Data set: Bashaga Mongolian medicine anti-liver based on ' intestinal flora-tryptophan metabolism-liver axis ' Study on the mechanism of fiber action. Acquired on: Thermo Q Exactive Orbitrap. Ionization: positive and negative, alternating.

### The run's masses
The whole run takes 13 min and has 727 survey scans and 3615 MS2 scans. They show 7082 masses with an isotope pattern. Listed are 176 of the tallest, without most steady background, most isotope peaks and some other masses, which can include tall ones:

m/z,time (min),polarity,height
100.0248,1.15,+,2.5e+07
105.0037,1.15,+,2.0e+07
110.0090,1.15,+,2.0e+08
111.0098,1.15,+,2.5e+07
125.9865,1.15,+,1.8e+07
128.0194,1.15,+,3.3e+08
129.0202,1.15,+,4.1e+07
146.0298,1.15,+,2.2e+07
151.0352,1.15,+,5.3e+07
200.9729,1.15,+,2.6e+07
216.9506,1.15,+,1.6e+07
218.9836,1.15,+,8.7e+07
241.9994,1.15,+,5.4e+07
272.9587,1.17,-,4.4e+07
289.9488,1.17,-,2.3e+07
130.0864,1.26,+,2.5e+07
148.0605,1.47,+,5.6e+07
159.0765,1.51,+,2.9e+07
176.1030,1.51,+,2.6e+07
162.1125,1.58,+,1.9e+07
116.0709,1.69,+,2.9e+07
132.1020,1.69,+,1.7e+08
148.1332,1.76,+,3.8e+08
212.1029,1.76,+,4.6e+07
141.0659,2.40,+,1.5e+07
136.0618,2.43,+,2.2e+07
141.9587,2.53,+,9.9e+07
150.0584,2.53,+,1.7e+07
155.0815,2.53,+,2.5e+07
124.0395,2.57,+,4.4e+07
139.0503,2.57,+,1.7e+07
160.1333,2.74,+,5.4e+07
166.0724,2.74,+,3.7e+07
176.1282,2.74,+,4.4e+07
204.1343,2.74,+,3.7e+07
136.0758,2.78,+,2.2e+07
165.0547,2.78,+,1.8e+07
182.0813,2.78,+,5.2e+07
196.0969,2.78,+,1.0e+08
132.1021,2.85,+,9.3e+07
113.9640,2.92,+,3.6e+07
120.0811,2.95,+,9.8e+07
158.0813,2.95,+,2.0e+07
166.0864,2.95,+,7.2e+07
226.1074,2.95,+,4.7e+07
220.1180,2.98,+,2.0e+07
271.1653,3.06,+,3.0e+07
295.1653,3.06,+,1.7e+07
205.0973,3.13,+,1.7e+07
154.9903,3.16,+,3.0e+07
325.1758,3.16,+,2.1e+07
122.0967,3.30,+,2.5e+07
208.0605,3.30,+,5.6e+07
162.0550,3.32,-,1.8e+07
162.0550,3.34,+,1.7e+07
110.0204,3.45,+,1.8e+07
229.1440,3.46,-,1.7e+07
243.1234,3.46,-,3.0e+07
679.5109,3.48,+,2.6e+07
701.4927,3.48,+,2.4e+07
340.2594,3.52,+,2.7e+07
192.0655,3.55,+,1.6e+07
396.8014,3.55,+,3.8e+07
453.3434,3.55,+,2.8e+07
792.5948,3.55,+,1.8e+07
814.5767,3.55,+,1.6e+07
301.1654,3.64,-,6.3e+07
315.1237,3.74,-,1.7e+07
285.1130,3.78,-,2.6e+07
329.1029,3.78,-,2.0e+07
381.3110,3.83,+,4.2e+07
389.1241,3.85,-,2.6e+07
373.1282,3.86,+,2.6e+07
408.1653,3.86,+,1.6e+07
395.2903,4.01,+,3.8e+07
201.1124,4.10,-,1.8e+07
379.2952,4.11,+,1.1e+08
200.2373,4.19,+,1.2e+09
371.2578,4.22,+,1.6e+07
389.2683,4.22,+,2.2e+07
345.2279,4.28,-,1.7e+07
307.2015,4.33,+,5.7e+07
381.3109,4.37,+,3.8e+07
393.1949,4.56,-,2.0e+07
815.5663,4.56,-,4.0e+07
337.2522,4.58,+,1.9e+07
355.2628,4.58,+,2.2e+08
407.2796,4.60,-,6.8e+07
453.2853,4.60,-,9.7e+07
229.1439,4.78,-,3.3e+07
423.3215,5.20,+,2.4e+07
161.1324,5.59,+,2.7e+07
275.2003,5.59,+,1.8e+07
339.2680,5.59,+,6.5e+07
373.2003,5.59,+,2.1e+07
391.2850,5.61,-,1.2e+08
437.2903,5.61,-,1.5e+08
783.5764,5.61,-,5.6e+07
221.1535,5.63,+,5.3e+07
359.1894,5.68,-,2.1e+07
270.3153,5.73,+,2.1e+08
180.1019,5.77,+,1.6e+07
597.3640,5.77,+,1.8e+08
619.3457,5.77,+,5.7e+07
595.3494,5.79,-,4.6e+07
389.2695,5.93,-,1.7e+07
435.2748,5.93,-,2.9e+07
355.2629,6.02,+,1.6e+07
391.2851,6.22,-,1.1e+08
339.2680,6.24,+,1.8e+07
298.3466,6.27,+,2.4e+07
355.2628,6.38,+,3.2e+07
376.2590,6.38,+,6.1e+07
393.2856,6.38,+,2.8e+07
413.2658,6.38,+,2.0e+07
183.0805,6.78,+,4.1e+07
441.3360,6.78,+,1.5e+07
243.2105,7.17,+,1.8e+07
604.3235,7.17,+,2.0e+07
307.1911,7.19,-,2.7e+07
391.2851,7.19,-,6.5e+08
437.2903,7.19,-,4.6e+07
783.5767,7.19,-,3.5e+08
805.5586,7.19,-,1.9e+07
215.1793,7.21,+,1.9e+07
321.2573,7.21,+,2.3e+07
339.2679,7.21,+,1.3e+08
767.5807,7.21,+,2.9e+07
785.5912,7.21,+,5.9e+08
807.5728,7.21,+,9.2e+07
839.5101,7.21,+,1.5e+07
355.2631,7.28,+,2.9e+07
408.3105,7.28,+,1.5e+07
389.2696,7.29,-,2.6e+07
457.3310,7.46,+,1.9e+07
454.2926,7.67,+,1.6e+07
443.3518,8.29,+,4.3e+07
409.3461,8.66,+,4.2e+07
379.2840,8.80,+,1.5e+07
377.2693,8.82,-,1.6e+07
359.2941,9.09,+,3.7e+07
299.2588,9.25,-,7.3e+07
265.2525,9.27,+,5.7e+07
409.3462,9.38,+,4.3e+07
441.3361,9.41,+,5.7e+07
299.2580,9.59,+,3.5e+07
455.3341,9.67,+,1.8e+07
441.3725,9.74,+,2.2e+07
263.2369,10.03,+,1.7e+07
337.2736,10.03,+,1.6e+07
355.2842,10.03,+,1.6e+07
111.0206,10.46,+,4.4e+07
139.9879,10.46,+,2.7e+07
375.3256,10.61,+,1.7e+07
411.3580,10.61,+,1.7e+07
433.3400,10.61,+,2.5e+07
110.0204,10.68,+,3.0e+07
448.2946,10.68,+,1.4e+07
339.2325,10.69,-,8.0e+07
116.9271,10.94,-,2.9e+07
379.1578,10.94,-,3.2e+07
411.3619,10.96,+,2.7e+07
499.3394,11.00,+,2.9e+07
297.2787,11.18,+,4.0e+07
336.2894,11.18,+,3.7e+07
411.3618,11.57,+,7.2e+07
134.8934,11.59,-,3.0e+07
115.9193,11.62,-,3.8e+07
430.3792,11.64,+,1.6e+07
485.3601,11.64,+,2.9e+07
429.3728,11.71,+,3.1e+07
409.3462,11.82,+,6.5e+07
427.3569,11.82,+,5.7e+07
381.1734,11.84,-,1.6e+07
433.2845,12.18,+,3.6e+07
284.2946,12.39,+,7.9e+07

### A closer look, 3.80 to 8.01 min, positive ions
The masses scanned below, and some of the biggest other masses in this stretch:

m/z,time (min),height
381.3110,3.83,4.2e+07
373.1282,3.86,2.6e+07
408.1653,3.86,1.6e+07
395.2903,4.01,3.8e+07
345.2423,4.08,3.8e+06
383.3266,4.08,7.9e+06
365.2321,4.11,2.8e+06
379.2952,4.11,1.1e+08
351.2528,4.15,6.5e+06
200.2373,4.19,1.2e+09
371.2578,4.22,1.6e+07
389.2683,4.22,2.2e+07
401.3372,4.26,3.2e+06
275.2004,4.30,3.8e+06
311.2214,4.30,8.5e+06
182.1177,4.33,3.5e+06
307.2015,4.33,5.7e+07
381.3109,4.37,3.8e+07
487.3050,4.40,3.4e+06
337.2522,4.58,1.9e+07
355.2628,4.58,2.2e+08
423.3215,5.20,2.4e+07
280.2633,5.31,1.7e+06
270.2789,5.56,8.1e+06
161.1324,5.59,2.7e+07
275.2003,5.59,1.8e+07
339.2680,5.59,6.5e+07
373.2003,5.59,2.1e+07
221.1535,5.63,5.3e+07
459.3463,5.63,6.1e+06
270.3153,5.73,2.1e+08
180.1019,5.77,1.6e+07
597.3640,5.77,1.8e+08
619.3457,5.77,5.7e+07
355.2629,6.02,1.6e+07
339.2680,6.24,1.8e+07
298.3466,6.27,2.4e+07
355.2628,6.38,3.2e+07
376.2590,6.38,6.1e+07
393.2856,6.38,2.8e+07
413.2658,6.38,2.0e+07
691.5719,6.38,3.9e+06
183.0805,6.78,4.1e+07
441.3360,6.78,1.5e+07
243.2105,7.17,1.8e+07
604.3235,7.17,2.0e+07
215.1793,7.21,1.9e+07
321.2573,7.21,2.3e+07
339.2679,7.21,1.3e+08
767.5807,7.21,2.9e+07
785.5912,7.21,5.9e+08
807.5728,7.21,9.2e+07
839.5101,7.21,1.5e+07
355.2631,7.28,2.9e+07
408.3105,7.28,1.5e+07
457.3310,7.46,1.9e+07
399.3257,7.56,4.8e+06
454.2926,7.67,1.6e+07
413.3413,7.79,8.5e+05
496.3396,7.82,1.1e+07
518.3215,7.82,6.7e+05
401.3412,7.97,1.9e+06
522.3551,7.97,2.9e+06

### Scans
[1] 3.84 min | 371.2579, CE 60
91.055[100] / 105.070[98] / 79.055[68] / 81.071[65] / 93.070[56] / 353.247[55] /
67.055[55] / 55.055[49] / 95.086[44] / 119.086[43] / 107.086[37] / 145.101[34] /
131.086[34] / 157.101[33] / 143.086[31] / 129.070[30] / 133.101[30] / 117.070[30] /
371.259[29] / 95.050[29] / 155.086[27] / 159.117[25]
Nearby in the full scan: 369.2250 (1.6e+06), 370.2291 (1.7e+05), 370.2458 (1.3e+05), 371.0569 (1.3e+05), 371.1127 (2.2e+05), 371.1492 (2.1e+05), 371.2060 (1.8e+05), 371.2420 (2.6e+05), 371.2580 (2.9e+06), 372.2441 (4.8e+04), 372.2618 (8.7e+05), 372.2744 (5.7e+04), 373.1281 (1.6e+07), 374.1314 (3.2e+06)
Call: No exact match. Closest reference: Iloprost, CC#CCC(C)C(O)C=CC1C(O)CC2CC(=CCCCC(=O)O)CC21 ([M+H-H2O]+ 343.2268), shifted by +28.0313 (+C2H4). That gives C24H35O3+. The scaffold is a hypothesis.
Annotated peaks:
- m/z 371.259 precursor
- m/z 159.117 C12H15+
- m/z 157.101 C12H13+
- m/z 155.086 C12H11+
- m/z 145.101 C11H13+
- m/z 143.086 C11H11+
- m/z 133.101 C10H13+
- m/z 131.086 C10H11+
- m/z 129.070 C10H9+
- m/z 119.086 C9H11+
- m/z 117.070 C9H9+
- m/z 107.086 C8H11+
- m/z 105.070 C8H9+
- m/z 95.086 C7H11+
- m/z 95.050 C6H7O+
- m/z 93.070 C7H9+
- m/z 91.055 C7H7+
- m/z 81.071 C6H9+
- m/z 79.055 C6H7+
- m/z 67.055 C5H7+
- m/z 55.055 C4H7+

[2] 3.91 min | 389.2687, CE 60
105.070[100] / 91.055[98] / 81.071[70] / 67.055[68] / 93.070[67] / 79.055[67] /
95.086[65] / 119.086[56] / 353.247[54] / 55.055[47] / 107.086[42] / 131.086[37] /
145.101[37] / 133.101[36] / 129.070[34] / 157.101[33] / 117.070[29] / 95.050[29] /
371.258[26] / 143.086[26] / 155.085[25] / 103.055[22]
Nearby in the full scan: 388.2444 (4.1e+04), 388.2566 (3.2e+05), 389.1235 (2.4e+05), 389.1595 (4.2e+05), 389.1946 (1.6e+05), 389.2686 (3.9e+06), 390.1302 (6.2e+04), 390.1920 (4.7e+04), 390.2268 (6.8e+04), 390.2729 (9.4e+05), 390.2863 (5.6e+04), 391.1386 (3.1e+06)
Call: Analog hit: Gitoxigenin | CC12CCC(O)CC1CCC1C2CCC2(C)C(C3=CC(=O)OC3)C(O)CC12O | [M+H-H2O]+ | delta +16.0313 | +CH4. That gives C24H37O4+. The scaffold is a hypothesis.
Annotated peaks:
- m/z 157.101 C12H13+
- m/z 155.085 C12H11+
- m/z 145.101 C11H13+
- m/z 143.086 C11H11+
- m/z 133.101 C10H13+
- m/z 131.086 C10H11+
- m/z 129.070 C10H9+
- m/z 119.086 C9H11+
- m/z 117.070 C9H9+
- m/z 107.086 C8H11+
- m/z 105.070 C8H9+
- m/z 95.086 C7H11+
- m/z 93.070 C7H9+
- m/z 91.055 C7H7+
- m/z 81.071 C6H9+
- m/z 79.055 C6H7+
- m/z 67.055 C5H7+

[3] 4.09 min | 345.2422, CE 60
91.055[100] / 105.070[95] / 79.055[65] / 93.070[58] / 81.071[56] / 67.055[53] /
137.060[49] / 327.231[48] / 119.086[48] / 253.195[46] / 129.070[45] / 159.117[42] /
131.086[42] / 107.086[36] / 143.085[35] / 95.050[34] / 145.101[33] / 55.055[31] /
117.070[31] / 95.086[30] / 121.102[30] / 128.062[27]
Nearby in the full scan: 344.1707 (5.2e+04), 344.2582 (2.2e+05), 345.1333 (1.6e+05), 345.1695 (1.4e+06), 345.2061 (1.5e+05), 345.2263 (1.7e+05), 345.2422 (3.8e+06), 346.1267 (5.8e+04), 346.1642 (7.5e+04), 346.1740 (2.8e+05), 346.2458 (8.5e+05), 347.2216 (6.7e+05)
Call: The ion is C22H33O3+.
Annotated peaks:
- m/z 159.117 C12H15+
- m/z 145.101 C11H13+
- m/z 143.085 C11H11+
- m/z 137.060 C8H9O2+
- m/z 131.086 C10H11+
- m/z 129.070 C10H9+
- m/z 128.062 C10H8+•
- m/z 121.102 C9H13+
- m/z 119.086 C9H11+
- m/z 117.070 C9H9+
- m/z 107.086 C8H11+
- m/z 105.070 C8H9+
- m/z 95.086 C7H11+
- m/z 95.050 C6H7O+
- m/z 93.070 C7H9+
- m/z 91.055 C7H7+
- m/z 81.071 C6H9+
- m/z 79.055 C6H7+
- m/z 67.055 C5H7+
- m/z 55.055 C4H7+

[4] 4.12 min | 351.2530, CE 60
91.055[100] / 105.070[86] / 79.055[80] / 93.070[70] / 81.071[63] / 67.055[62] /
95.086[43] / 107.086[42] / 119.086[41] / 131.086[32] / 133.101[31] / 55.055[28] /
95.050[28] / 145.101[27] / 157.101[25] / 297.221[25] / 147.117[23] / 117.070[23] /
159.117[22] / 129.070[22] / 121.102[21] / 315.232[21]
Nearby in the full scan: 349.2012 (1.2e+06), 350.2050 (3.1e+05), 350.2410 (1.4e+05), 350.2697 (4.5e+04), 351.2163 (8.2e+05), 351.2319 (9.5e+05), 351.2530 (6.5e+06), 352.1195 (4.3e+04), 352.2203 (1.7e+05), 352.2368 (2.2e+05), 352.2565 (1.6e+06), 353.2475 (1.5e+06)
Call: C21H35O4+; most likely C21H34O4 as [M+H]+. No structure assigned.
Structure candidates for C21H34O4 [M+H]+, most likely first:
- Tetrahydrocorticosterone, CC12CC(O)C3C(CCC4CC(O)CCC43C)C1CCC2C(=O)CO: 0.24
- none of these: 0.76
Annotated peaks:
- m/z 315.232 C21H31O2+ (2 H2O lost)
- m/z 159.117 C12H15+
- m/z 157.101 C12H13+
- m/z 147.117 C11H15+
- m/z 145.101 C11H13+
- m/z 133.101 C10H13+
- m/z 131.086 C10H11+
- m/z 129.070 C10H9+
- m/z 121.102 C9H13+
- m/z 119.086 C9H11+
- m/z 117.070 C9H9+
- m/z 107.086 C8H11+
- m/z 105.070 C8H9+
- m/z 95.086 C7H11+
- m/z 95.050 C6H7O+
- m/z 93.070 C7H9+
- m/z 91.055 C7H7+
- m/z 81.071 C6H9+
- m/z 79.055 C6H7+
- m/z 67.055 C5H7+
- m/z 55.055 C4H7+

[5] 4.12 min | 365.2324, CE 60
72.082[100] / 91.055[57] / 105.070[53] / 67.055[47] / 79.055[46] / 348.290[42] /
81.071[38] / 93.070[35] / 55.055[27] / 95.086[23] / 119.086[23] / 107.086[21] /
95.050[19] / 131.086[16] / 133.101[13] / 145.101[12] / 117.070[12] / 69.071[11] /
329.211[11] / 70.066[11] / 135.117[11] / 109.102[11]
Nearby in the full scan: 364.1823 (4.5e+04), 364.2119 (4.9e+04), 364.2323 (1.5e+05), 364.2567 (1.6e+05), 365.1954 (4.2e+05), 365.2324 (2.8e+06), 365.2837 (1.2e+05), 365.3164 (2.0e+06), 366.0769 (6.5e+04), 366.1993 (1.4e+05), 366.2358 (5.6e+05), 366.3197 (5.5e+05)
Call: By mass alone: 145.101 C11H13+, 135.117 C10H15+, 119.086 C9H11+, 117.070 C9H9+, 109.102 C8H13+, 107.086 C8H11+, 105.070 C8H9+, 95.086 C7H11+, 95.050 C6H7O+, 93.070 C7H9+, 91.055 C7H7+, 81.071 C6H9+, 79.055 C6H7+, 72.082 C4H10N+, 70.066 C4H8N+, 69.071 C5H9+.

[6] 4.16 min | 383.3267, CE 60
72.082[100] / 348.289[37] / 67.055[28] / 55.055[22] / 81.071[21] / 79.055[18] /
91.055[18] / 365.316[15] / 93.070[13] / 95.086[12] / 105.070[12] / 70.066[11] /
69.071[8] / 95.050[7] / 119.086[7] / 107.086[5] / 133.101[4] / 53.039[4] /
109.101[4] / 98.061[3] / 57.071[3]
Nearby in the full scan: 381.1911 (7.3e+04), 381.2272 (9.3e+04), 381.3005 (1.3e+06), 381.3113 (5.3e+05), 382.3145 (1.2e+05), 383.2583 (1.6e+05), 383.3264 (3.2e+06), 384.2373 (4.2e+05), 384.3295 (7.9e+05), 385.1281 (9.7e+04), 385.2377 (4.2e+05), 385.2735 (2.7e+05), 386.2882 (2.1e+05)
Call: C22H43N2O3+; most likely C22H42N2O3 as [M+H]+. No structure assigned.
Annotated peaks:
- m/z 133.101 C10H13+
- m/z 119.086 C9H11+
- m/z 107.086 C8H11+
- m/z 105.070 C8H9+
- m/z 95.086 C7H11+
- m/z 95.050 C6H7O+
- m/z 93.070 C7H9+
- m/z 91.055 C7H7+
- m/z 81.071 C6H9+
- m/z 79.055 C6H7+
- m/z 72.082 C4H10N+
- m/z 70.066 C4H8N+
- m/z 69.071 C5H9+
- m/z 67.055 C5H7+
- m/z 55.055 C4H7+
- m/z 53.039 C4H5+

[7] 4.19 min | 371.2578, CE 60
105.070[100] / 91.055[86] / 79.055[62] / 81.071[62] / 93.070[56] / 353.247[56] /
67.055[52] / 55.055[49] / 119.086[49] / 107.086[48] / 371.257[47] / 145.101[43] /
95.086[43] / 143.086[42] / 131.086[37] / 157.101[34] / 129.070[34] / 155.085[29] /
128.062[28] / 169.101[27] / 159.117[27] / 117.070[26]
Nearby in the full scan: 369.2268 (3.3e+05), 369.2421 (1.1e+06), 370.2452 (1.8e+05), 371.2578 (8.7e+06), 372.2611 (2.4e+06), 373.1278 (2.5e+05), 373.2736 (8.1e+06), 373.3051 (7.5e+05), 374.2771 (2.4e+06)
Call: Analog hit: Gitoxigenin | CC12CCC(O)CC1CCC1C2CCC2(C)C(C3=CC(=O)OC3)C(O)CC12O | [M+H-H2O]+ | delta -1.9793 | +CH2 -O. That gives C24H35O3+. Treat the relationship as a lead only.
Annotated peaks:
- m/z 371.257 precursor
- m/z 169.101 C13H13+
- m/z 159.117 C12H15+
- m/z 157.101 C12H13+
- m/z 155.085 C12H11+
- m/z 145.101 C11H13+
- m/z 143.086 C11H11+
- m/z 131.086 C10H11+
- m/z 129.070 C10H9+
- m/z 119.086 C9H11+
- m/z 117.070 C9H9+
- m/z 107.086 C8H11+
- m/z 105.070 C8H9+
- m/z 95.086 C7H11+
- m/z 93.070 C7H9+
- m/z 91.055 C7H7+
- m/z 81.071 C6H9+
- m/z 79.055 C6H7+
- m/z 67.055 C5H7+

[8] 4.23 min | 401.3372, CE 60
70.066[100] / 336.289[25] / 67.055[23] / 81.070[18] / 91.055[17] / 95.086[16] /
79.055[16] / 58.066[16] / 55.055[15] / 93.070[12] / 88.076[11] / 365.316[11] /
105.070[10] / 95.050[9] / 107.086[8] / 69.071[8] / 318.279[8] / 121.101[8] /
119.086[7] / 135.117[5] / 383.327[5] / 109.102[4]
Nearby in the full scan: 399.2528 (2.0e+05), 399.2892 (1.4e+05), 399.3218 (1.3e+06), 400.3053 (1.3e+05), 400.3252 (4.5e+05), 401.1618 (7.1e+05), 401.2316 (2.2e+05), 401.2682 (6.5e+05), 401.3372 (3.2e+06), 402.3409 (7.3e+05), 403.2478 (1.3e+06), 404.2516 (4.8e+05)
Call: Tentative composition C22H45N2O4+.
Annotated peaks:
- m/z 383.327 C22H43N2O3+ (H2O lost)
- m/z 135.117 C10H15+
- m/z 121.101 C9H13+
- m/z 119.086 C9H11+
- m/z 109.102 C8H13+
- m/z 107.086 C8H11+
- m/z 105.070 C8H9+
- m/z 95.086 C7H11+
- m/z 95.050 C6H7O+
- m/z 93.070 C7H9+
- m/z 91.055 C7H7+
- m/z 88.076 C4H10NO+
- m/z 81.070 C6H9+
- m/z 79.055 C6H7+
- m/z 70.066 C4H8N+
- m/z 69.071 C5H9+
- m/z 67.055 C5H7+
- m/z 58.066 C3H8N+
- m/z 55.055 C4H7+

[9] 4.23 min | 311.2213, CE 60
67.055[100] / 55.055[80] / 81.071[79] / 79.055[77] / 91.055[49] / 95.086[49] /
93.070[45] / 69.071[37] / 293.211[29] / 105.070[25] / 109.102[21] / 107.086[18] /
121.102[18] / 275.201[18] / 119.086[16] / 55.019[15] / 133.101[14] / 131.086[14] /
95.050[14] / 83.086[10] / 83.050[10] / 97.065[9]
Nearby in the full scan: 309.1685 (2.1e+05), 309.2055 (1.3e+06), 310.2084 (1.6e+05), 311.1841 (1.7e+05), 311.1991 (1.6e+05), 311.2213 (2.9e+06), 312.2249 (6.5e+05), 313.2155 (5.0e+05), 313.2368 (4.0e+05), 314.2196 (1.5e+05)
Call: The ion is C18H31O4+.
Structure candidates for C18H30O4 [M+H]+, most likely first:
- Sterebin A, CC(=O)C=CC1C(C)(O)C(O)C(O)C2C(C)(C)CCCC21C: 0.24
- none of these: 0.76
Annotated peaks:
- m/z 275.201 C18H27O2+ (2 H2O lost)
- m/z 133.101 C10H13+
- m/z 131.086 C10H11+
- m/z 121.102 C9H13+
- m/z 119.086 C9H11+
- m/z 109.102 C8H13+
- m/z 107.086 C8H11+
- m/z 105.070 C8H9+
- m/z 97.065 C6H9O+
- m/z 95.086 C7H11+
- m/z 95.050 C6H7O+
- m/z 93.070 C7H9+
- m/z 91.055 C7H7+
- m/z 83.086 C6H11+
- m/z 83.050 C5H7O+
- m/z 81.071 C6H9+
- m/z 79.055 C6H7+
- m/z 69.071 C5H9+
- m/z 67.055 C5H7+
- m/z 55.055 C4H7+
- m/z 55.019 C3H3O+

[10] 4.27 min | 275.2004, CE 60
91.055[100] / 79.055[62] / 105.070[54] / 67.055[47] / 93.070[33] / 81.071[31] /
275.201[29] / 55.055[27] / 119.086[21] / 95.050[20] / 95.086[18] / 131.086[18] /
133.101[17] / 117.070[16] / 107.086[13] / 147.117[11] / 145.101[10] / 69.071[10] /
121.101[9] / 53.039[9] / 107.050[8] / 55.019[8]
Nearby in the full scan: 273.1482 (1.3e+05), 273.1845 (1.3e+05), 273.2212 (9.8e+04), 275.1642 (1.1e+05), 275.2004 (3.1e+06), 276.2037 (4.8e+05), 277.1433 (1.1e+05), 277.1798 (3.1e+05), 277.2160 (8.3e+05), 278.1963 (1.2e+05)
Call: Elutes with scan 9, which has this ion among its fragments, so it may be a piece formed before the scan. From this scan alone: The ion is C18H27O2+. Likely class: Fatty Acyls.
Annotated peaks:
- m/z 275.201 precursor
- m/z 147.117 C11H15+
- m/z 145.101 C11H13+
- m/z 133.101 C10H13+
- m/z 131.086 C10H11+
- m/z 121.101 C9H13+
- m/z 119.086 C9H11+
- m/z 117.070 C9H9+
- m/z 107.086 C8H11+
- m/z 107.050 C7H7O+
- m/z 105.070 C8H9+
- m/z 95.086 C7H11+
- m/z 95.050 C6H7O+
- m/z 93.070 C7H9+
- m/z 91.055 C7H7+
- m/z 81.071 C6H9+
- m/z 79.055 C6H7+
- m/z 69.071 C5H9+
- m/z 67.055 C5H7+
- m/z 55.055 C4H7+
- m/z 55.019 C3H3O+
- m/z 53.039 C4H5+

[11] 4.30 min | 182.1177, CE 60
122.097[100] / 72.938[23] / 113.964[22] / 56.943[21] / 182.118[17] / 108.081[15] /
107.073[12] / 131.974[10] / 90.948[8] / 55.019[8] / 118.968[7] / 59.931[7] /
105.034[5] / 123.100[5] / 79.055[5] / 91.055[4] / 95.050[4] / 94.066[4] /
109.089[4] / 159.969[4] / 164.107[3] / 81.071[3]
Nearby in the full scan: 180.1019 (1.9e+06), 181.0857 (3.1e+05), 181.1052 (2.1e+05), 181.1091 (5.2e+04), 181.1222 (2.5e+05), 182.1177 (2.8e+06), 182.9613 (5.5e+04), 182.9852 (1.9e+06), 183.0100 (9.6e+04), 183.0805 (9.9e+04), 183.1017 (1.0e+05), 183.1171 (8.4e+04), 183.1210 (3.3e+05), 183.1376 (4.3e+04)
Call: C10H16NO2+; most likely C10H15NO2 as [M+H]+. No structure assigned.
Structure candidates for C10H15NO2 [M+H]+, most likely first:
- 3-(2,4,5-trimethyl-1H-pyrrol-3-yl)propanoic acid, Cc1[nH]c(C)c(CCC(=O)O)c1C: 0.13
- 3-(3,4,5-trimethyl-1H-pyrrol-2-yl)propanoic acid, Cc1[nH]c(CCC(=O)O)c(C)c1C: 0.06
- none of these: 0.81
Annotated peaks:
- m/z 182.118 precursor
- m/z 122.097 C8H12N+ (C2H4O2 lost)
- m/z 108.081 C7H10N+ (C3H6O2 lost)
- m/z 107.073 C7H9N+•
- m/z 105.034 C7H5O+
- m/z 95.050 C6H7O+ (C4H9NO lost)
- m/z 94.066 C6H8N+ (C4H8O2 lost)
- m/z 91.055 C7H7+ (C3H9NO2 lost)
- m/z 79.055 C6H7+
- m/z 55.019 C3H3O+

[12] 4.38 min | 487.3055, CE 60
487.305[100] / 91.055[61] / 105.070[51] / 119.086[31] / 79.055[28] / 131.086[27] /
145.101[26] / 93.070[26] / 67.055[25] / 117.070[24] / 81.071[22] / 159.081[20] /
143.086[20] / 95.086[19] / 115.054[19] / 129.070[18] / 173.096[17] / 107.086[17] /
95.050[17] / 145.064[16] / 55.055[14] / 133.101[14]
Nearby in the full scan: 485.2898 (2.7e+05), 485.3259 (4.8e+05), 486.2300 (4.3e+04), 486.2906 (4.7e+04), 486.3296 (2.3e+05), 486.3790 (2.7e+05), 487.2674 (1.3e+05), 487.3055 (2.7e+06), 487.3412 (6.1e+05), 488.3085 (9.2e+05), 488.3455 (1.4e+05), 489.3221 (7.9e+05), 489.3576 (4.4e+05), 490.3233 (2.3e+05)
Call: The ion is C29H43O6+.
Annotated peaks:
- m/z 487.305 precursor
- m/z 173.096 C12H13O+
- m/z 159.081 C11H11O+
- m/z 145.101 C11H13+
- m/z 145.064 C10H9O+
- m/z 143.086 C11H11+
- m/z 133.101 C10H13+
- m/z 131.086 C10H11+
- m/z 129.070 C10H9+
- m/z 119.086 C9H11+
- m/z 117.070 C9H9+
- m/z 115.054 C9H7+
- m/z 107.086 C8H11+
- m/z 105.070 C8H9+
- m/z 95.086 C7H11+
- m/z 95.050 C6H7O+
- m/z 93.070 C7H9+
- m/z 91.055 C7H7+
- m/z 81.071 C6H9+
- m/z 79.055 C6H7+
- m/z 67.055 C5H7+
- m/z 55.055 C4H7+

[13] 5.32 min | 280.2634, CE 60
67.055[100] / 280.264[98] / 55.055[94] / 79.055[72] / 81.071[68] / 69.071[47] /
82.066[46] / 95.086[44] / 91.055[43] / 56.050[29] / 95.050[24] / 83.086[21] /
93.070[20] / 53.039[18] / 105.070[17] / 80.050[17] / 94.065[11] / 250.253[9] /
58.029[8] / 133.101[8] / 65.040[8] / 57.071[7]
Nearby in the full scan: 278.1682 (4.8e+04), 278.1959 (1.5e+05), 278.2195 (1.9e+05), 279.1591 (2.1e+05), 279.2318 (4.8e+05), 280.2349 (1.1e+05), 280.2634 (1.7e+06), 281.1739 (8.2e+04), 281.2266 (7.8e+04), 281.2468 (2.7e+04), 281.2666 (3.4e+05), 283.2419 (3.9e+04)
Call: A weak lead: SPB 18:2;O2, C18H35NO2, [M+H-H2O]+.
Annotated peaks:
- m/z 280.264 precursor
- m/z 133.101 C10H13+
- m/z 105.070 C8H9+
- m/z 95.086 C7H11+
- m/z 95.050 C6H7O+
- m/z 94.065 C6H8N+
- m/z 93.070 C7H9+
- m/z 91.055 C7H7+
- m/z 83.086 C6H11+
- m/z 82.066 C5H8N+
- m/z 81.071 C6H9+
- m/z 80.050 C5H6N+
- m/z 79.055 C6H7+
- m/z 69.071 C5H9+
- m/z 67.055 C5H7+
- m/z 65.040 C5H5+
- m/z 58.029 C2H4NO+
- m/z 57.071 C4H9+
- m/z 56.050 C3H6N+
- m/z 55.055 C4H7+
- m/z 53.039 C4H5+

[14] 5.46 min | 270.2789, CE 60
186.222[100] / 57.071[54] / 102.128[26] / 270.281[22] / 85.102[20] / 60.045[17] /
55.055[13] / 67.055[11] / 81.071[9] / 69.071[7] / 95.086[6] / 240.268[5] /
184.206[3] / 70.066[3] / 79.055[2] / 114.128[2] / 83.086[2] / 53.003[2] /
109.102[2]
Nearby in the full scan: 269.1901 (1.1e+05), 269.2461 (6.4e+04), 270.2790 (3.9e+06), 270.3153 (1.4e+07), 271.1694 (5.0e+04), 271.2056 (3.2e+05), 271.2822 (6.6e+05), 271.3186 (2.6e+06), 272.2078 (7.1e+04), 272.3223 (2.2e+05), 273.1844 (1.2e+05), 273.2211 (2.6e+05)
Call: C17H36NO+; most likely C17H35NO as [M+H]+. No structure assigned. The spectrum may be mixed.
Structure candidates for C17H35NO [M+H]+, most likely first:
- 2-aminoheptadec-3-en-1-ol, CCCCCCCCCCCCCC=CC(N)CO: 0.13
- none of these: 0.87
Annotated peaks:
- m/z 270.281 precursor
- m/z 186.222 C12H28N+ (C5H8O lost)
- m/z 102.128 C6H16N+
- m/z 95.086 C7H11+
- m/z 85.102 C6H13+
- m/z 81.071 C6H9+
- m/z 69.071 C5H9+
- m/z 67.055 C5H7+
- m/z 60.045 C2H6NO+
- m/z 57.071 C4H9+
- m/z 55.055 C4H7+

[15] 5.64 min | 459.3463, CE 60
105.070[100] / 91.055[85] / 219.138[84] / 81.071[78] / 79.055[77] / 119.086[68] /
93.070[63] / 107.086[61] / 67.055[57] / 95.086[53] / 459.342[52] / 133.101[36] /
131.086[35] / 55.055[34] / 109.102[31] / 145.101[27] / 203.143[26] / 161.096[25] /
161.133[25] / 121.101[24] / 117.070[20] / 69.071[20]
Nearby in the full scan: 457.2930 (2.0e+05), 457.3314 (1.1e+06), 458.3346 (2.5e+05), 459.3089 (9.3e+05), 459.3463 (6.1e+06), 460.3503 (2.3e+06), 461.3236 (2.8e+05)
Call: By mass alone: 161.096 C11H13O+, 133.101 C10H13+, 131.086 C10H11+, 121.101 C9H13+, 119.086 C9H11+, 117.070 C9H9+, 109.102 C8H13+, 107.086 C8H11+, 105.070 C8H9+, 95.086 C7H11+, 93.070 C7H9+, 91.055 C7H7+, 81.071 C6H9+, 79.055 C6H7+, 69.071 C5H9+.

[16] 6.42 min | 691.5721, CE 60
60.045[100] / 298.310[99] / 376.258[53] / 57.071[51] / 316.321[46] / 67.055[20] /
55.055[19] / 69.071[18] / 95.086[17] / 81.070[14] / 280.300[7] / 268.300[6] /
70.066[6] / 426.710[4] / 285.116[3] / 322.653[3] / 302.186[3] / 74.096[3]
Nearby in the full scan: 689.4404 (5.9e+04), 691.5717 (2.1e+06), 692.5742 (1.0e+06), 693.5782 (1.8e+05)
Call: By mass alone: 95.086 C7H11+, 81.070 C6H9+, 70.066 C4H8N+, 69.071 C5H9+.

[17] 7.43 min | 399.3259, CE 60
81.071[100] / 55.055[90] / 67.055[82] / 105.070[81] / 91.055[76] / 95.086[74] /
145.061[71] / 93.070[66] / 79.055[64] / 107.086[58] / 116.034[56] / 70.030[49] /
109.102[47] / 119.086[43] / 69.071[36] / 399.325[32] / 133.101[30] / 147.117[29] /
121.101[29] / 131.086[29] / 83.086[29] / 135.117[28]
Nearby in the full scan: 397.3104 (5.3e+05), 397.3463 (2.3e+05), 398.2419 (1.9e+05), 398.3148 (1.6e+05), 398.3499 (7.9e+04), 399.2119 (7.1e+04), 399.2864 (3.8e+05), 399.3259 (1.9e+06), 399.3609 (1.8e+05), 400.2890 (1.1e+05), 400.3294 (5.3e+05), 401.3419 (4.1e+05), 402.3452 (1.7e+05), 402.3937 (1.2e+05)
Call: By mass alone: 133.101 C10H13+, 131.086 C10H11+, 121.101 C9H13+, 119.086 C9H11+, 116.034 C4H6NO3+, 109.102 C8H13+, 107.086 C8H11+, 105.070 C8H9+, 95.086 C7H11+, 93.070 C7H9+, 91.055 C7H7+, 83.086 C6H11+, 81.071 C6H9+, 79.055 C6H7+, 69.071 C5H9+, 67.055 C5H7+.

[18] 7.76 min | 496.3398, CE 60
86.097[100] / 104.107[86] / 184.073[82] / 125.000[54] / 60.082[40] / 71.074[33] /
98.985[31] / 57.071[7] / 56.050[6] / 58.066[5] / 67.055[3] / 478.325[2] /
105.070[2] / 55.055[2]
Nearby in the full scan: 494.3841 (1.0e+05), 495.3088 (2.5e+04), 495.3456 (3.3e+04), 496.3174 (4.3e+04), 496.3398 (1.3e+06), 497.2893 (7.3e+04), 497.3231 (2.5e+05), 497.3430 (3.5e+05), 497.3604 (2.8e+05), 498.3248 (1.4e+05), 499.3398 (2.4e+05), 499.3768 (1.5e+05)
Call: [M+H]+ of LPC 16:0, C24H50NO7P (rule-based lipid annotation). The spectrum gives chain length, not branching or attachment site.
Annotated peaks:
- m/z 184.073 C5H15NO4P+
- m/z 125.000 C2H6O4P+
- m/z 104.107 C5H14NO+
- m/z 98.985 H4O4P+
- m/z 86.097 C5H12N+
- m/z 60.082 C3H10N+
- m/z 58.066 C3H8N+
- m/z 57.071 C4H9+
- m/z 56.050 C3H6N+

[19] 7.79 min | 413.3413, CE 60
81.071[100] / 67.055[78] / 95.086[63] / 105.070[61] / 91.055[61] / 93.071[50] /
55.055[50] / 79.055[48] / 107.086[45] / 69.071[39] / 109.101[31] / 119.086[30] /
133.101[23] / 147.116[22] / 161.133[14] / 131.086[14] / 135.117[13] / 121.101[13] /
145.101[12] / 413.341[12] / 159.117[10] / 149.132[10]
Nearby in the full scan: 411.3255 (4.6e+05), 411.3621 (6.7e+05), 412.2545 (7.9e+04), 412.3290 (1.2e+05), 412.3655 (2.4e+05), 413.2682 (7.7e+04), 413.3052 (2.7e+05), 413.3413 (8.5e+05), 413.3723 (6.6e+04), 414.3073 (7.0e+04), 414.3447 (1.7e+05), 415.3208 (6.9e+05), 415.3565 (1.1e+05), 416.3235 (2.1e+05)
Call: Tentative composition C28H45O2+.
Annotated peaks:
- m/z 413.341 precursor
- m/z 161.133 C12H17+
- m/z 159.117 C12H15+
- m/z 145.101 C11H13+
- m/z 135.117 C10H15+
- m/z 133.101 C10H13+
- m/z 131.086 C10H11+
- m/z 121.101 C9H13+
- m/z 119.086 C9H11+
- m/z 109.101 C8H13+
- m/z 107.086 C8H11+
- m/z 105.070 C8H9+
- m/z 95.086 C7H11+
- m/z 93.071 C7H9+
- m/z 91.055 C7H7+
- m/z 81.071 C6H9+
- m/z 79.055 C6H7+
- m/z 69.071 C5H9+
- m/z 67.055 C5H7+
- m/z 55.055 C4H7+

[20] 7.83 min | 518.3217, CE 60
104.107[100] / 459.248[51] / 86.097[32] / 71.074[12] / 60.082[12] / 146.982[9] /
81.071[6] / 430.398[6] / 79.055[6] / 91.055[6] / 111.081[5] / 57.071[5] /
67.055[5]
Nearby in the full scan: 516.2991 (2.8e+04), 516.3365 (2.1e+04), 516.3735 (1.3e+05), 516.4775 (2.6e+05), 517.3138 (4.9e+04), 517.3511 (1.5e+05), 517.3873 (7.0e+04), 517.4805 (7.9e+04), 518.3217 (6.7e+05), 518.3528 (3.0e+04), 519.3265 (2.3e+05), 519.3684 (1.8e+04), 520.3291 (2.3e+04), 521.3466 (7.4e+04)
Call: Elutes with scan 18, and the two masses fit one molecule, C24H50NO7P, as [M+H]+ there and [M+Na]+ here. Likely the lipid LPC 16:0 (C24H50NO7P, [M+Na]+).
Annotated peaks:
- m/z 146.982 C2H5NaO4P+
- m/z 111.081 C7H11O+
- m/z 104.107 C5H14NO+
- m/z 91.055 C7H7+
- m/z 86.097 C5H12N+
- m/z 81.071 C6H9+
- m/z 79.055 C6H7+
- m/z 67.055 C5H7+
- m/z 60.082 C3H10N+
- m/z 57.071 C4H9+

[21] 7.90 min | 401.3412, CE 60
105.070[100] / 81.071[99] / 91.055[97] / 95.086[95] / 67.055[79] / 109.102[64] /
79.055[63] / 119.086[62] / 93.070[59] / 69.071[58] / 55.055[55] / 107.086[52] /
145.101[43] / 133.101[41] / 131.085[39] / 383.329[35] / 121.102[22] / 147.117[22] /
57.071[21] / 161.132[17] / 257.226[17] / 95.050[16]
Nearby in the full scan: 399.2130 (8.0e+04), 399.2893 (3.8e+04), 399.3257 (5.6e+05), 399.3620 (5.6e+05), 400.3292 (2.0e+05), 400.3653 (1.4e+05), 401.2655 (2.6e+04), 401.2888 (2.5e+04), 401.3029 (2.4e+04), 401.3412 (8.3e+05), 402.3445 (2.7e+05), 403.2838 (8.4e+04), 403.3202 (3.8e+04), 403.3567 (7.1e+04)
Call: The ion is C27H45O2+. Likely class: Steroids and steroid derivatives.
Structure candidates for C27H44O2 [M+H]+, most likely first:
- alfacalcidol, C=C1C(=CC=C2CCCC3(C)C2CCC3C(C)CCCC(C)C)CC(O)CC1O: 0.20
- Calcidiol, C=C1CCC(O)CC1=CC=C1CCCC2(C)C1CCC2C(C)CCCC(C)(C)O: 0.09
- C=C1C(=CC=C2CCCC3(C)C2CCC3C(C)CCCC(C)(C)O)CCCC1O: 0.06
- C=C1CC(O)C(O)CC1=CC=C1CCCC2(C)C1CCC2C(C)CCCC(C)C: 0.06
- none of these: 0.59
Annotated peaks:
- m/z 161.132 C12H17+
- m/z 147.117 C11H15+
- m/z 133.101 C10H13+
- m/z 131.085 C10H11+
- m/z 121.102 C9H13+
- m/z 119.086 C9H11+
- m/z 109.102 C8H13+
- m/z 107.086 C8H11+
- m/z 105.070 C8H9+
- m/z 95.086 C7H11+
- m/z 95.050 C6H7O+
- m/z 93.070 C7H9+
- m/z 91.055 C7H7+
- m/z 81.071 C6H9+
- m/z 79.055 C6H7+
- m/z 69.071 C5H9+
- m/z 67.055 C5H7+
- m/z 57.071 C4H9+
- m/z 55.055 C4H7+

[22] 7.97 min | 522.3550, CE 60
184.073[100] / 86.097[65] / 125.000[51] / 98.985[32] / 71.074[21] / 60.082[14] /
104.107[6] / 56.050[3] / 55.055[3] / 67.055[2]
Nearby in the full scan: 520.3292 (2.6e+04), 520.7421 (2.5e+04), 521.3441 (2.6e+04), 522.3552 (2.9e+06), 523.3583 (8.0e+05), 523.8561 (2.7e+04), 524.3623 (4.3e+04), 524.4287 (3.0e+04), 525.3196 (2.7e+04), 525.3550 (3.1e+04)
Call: Fragments are those of a lysophosphatidylcholine. Mass fits LPC 18:1, C26H52NO7P, as [M+H]+. Double-bond position and branching are not determined.
Annotated peaks:
- m/z 184.073 C5H15NO4P+
- m/z 125.000 C2H6O4P+
- m/z 104.107 C5H14NO+
- m/z 98.985 H4O4P+
- m/z 86.097 C5H12N+
- m/z 60.082 C3H10N+

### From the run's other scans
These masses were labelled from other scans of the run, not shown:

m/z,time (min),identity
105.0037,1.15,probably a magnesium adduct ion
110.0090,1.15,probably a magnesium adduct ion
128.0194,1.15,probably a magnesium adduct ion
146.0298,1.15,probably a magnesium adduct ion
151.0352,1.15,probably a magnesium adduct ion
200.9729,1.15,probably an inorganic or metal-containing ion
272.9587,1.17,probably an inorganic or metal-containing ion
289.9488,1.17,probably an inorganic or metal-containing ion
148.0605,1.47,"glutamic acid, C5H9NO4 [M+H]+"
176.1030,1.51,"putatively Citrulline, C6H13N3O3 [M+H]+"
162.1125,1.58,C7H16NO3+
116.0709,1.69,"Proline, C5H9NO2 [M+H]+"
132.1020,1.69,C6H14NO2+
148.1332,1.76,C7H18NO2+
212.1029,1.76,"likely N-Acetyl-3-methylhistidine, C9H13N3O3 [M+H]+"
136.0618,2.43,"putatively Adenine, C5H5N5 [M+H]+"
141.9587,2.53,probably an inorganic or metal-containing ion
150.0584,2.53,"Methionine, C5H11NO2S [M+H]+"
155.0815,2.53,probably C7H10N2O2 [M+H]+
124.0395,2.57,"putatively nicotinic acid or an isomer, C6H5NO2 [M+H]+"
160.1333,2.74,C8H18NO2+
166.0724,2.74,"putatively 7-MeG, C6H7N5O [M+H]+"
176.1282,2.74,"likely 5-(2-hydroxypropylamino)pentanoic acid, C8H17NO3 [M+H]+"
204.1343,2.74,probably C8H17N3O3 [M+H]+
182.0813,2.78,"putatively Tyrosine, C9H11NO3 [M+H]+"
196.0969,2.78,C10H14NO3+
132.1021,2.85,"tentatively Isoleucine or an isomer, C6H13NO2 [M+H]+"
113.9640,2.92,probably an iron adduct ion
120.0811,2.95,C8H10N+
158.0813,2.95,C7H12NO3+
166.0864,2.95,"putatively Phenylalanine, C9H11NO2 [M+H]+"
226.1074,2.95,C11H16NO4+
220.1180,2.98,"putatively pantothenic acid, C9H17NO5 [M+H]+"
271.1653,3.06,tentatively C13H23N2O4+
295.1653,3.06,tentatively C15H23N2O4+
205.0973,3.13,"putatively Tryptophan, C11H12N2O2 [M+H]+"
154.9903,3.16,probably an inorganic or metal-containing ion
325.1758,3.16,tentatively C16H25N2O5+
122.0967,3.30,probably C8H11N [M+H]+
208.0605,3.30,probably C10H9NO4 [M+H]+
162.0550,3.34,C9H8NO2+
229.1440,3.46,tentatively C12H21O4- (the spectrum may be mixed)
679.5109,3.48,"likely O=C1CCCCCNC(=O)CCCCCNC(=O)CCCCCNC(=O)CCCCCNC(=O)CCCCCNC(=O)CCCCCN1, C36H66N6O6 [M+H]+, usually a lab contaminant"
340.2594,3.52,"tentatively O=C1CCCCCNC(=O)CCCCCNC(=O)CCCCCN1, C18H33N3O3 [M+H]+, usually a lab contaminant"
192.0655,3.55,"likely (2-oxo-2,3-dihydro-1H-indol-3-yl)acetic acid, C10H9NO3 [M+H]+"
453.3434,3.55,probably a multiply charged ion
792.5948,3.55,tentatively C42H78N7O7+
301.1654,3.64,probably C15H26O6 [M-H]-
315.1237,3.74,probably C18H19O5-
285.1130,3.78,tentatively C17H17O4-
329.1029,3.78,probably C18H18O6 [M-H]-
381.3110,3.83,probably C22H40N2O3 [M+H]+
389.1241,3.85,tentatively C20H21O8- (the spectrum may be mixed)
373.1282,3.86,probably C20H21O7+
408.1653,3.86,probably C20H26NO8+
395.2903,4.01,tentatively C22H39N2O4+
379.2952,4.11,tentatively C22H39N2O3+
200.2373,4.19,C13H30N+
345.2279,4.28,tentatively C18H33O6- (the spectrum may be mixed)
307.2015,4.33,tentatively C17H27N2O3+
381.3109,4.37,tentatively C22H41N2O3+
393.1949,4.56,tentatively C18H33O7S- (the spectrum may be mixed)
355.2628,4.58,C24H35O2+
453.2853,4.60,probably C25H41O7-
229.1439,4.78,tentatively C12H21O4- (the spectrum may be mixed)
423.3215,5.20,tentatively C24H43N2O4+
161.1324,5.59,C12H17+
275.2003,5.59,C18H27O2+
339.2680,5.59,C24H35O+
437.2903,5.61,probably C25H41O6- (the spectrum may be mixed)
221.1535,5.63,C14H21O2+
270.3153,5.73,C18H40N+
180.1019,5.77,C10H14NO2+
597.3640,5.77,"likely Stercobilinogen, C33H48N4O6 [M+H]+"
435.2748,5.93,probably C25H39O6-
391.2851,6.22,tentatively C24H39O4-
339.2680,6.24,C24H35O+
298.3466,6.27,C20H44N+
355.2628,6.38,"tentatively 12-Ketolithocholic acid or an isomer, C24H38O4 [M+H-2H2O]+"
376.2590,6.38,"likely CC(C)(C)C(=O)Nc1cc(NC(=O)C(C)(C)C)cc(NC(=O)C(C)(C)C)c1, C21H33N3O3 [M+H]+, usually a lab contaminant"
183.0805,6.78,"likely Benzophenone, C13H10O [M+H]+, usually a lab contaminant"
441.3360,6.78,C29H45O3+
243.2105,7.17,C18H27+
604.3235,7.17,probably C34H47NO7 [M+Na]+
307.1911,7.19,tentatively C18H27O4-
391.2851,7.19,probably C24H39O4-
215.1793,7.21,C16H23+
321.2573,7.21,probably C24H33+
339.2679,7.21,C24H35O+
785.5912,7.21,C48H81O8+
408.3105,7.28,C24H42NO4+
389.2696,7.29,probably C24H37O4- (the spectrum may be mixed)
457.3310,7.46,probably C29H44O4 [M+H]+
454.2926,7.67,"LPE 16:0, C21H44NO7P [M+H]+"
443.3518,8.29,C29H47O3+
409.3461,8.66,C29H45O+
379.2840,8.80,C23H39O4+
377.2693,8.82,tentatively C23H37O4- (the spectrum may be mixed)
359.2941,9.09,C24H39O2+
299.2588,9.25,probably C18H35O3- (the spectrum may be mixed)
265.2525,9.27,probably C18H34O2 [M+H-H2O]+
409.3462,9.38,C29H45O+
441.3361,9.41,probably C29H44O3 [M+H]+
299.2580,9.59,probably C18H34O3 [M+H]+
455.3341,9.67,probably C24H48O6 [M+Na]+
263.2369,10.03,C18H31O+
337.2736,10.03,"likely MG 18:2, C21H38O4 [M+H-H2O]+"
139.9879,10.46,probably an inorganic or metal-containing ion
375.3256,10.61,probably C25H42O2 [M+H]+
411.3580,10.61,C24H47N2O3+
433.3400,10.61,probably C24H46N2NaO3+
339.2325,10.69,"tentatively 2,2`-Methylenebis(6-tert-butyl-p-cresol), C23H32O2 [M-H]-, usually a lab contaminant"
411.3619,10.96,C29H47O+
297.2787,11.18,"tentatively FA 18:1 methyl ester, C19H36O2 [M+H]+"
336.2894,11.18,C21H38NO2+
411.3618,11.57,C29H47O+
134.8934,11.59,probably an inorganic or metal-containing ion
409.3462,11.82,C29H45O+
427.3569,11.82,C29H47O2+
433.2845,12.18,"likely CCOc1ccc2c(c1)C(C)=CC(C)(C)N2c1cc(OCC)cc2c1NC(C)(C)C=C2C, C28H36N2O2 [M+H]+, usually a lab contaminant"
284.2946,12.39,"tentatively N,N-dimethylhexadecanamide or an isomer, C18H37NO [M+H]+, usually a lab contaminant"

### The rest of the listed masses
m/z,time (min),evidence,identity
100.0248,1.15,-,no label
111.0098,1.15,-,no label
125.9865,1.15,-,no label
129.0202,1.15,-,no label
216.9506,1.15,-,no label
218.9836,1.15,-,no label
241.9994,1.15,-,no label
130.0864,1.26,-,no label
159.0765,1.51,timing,probably [M+H-NH3]+ of the molecule that gives 176.1030 (putatively Citrulline)
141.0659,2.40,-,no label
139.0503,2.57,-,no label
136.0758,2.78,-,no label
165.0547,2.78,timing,probably [M+H-NH3]+ of the molecule that gives 182.0813 (putatively Tyrosine)
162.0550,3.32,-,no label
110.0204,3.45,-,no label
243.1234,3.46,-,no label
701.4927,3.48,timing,"probably [M+Na]+ of the molecule that gives 679.5109 (C36H66N6O6), usually a lab contaminant"
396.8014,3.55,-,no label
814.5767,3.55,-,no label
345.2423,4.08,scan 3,C22H33O3+
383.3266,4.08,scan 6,probably C22H42N2O3 [M+H]+
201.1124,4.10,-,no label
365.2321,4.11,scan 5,no label
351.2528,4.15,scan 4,probably C21H34O4 [M+H]+
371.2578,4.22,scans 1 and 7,C24H35O3+
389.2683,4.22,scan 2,C24H37O4+
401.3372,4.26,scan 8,tentatively C22H45N2O4+
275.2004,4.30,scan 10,C18H27O2+
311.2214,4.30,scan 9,C18H31O4+
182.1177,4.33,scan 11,probably C10H15NO2 [M+H]+
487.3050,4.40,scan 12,C29H43O6+
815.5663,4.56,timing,probably [2M-H]- of the molecule that gives 453.2853 (C24H40O5)
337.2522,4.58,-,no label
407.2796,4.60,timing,probably [M-H]- of the molecule that gives 453.2853 (C24H40O5)
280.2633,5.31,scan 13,"tentatively SPB 18:2;O2, C18H35NO2 [M+H-H2O]+"
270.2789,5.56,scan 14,probably C17H35NO [M+H]+ (the spectrum may be mixed)
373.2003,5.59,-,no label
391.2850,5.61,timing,probably [M-H]- of the molecule that gives 437.2903 (C24H40O4)
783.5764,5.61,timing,probably [2M-H]- of the molecule that gives 437.2903 (C24H40O4)
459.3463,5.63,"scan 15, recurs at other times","no label (perhaps background, or a peak's tail)"
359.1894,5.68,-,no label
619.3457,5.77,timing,probably [M+Na]+ of the molecule that gives 597.3640 (likely Stercobilinogen)
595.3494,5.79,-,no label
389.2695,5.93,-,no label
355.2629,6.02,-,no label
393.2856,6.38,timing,"probably [M+NH4]+ of the molecule that gives 376.2590 (C21H33N3O3), usually a lab contaminant"
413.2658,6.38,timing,probably [M+Na]+ of the molecule that gives 355.2628 (tentatively 12-Ketolithocholic acid or an isomer)
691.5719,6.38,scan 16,no label
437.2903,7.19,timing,probably [M+HCOO]- of the molecule that gives 391.2851 (C24H40O4)
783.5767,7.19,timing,probably [2M-H]- of the molecule that gives 391.2851 (C24H40O4)
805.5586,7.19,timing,probably [2M+Na-2H]- of the molecule that gives 391.2851 (C24H40O4)
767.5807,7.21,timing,probably [M+H-H2O]+ of the molecule that gives 785.5912 (C48H80O8)
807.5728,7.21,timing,probably [M+Na]+ of the molecule that gives 785.5912 (C48H80O8)
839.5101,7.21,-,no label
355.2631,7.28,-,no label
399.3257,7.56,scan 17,no label
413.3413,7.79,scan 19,tentatively C28H45O2+
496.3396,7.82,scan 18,"LPC 16:0, C24H50NO7P [M+H]+"
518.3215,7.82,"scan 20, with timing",probably [M+Na]+ of the molecule that gives 496.3396 (LPC 16:0)
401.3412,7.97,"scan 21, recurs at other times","C27H45O2+ (perhaps background, or a peak's tail)"
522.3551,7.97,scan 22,"LPC 18:1, C26H52NO7P [M+H]+"
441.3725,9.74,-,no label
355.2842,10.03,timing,probably [M+H]+ of the molecule that gives 337.2736 (likely MG 18:2)
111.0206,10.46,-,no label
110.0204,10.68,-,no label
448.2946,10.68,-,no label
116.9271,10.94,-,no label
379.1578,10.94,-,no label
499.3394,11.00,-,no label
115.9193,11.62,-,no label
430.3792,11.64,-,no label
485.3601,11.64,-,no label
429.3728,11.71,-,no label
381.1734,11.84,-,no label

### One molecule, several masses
- At 1.51 min, 2 masses probably come from one molecule, putatively Citrulline (C6H13N3O3): 176.1030 [M+H]+ and 159.0765 [M+H-NH3]+.
- At 2.78 min, 2 masses probably come from one molecule, putatively Tyrosine (C9H11NO3): 182.0813 [M+H]+ and 165.0547 [M+H-NH3]+.
- At 3.48 min, 2 masses probably come from one molecule, likely O=C1CCCCCNC(=O)CCCCCNC(=O)CCCCCNC(=O)CCCCCNC(=O)CCCCCNC(=O)CCCCCN1 (C36H66N6O6), usually a lab contaminant: 679.5109 [M+H]+ and 701.4927 [M+Na]+.
- At 4.60 min, 3 masses probably come from one molecule, C24H40O5: 453.2853 [M+HCOO]-, 407.2796 [M-H]- and 815.5663 [2M-H]-.
- At 5.61 min, 3 masses probably come from one molecule, C24H40O4: 437.2903 [M+HCOO]-, 391.2850 [M-H]- and 783.5764 [2M-H]-.
- At 5.77 min, 2 masses probably come from one molecule, likely Stercobilinogen (C33H48N4O6): 597.3640 [M+H]+ and 619.3457 [M+Na]+.
- At 6.38 min, 2 masses probably come from one molecule, likely CC(C)(C)C(=O)Nc1cc(NC(=O)C(C)(C)C)cc(NC(=O)C(C)(C)C)c1 (C21H33N3O3), usually a lab contaminant: 376.2590 [M+H]+ and 393.2856 [M+NH4]+.
- At 6.38 min, 2 masses probably come from one molecule, tentatively 12-Ketolithocholic acid or an isomer (C24H38O4): 355.2628 [M+H-2H2O]+ and 413.2658 [M+Na]+.
- At 7.19 min, 4 masses probably come from one molecule, C24H40O4: 391.2851 [M-H]-, 437.2903 [M+HCOO]-, 783.5767 [2M-H]- and 805.5586 [2M+Na-2H]-.
- At 7.21 min, 3 masses probably come from one molecule, C48H80O8: 785.5912 [M+H]+, 807.5728 [M+Na]+ and 767.5807 [M+H-H2O]+.
- At 7.82 min, 2 masses probably come from one molecule, LPC 16:0 (C24H50NO7P): 496.3396 [M+H]+ and 518.3215 [M+Na]+.
- At 10.03 min, 2 masses probably come from one molecule, likely MG 18:2 (C21H38O4): 337.2736 [M+H-H2O]+ and 355.2842 [M+H]+.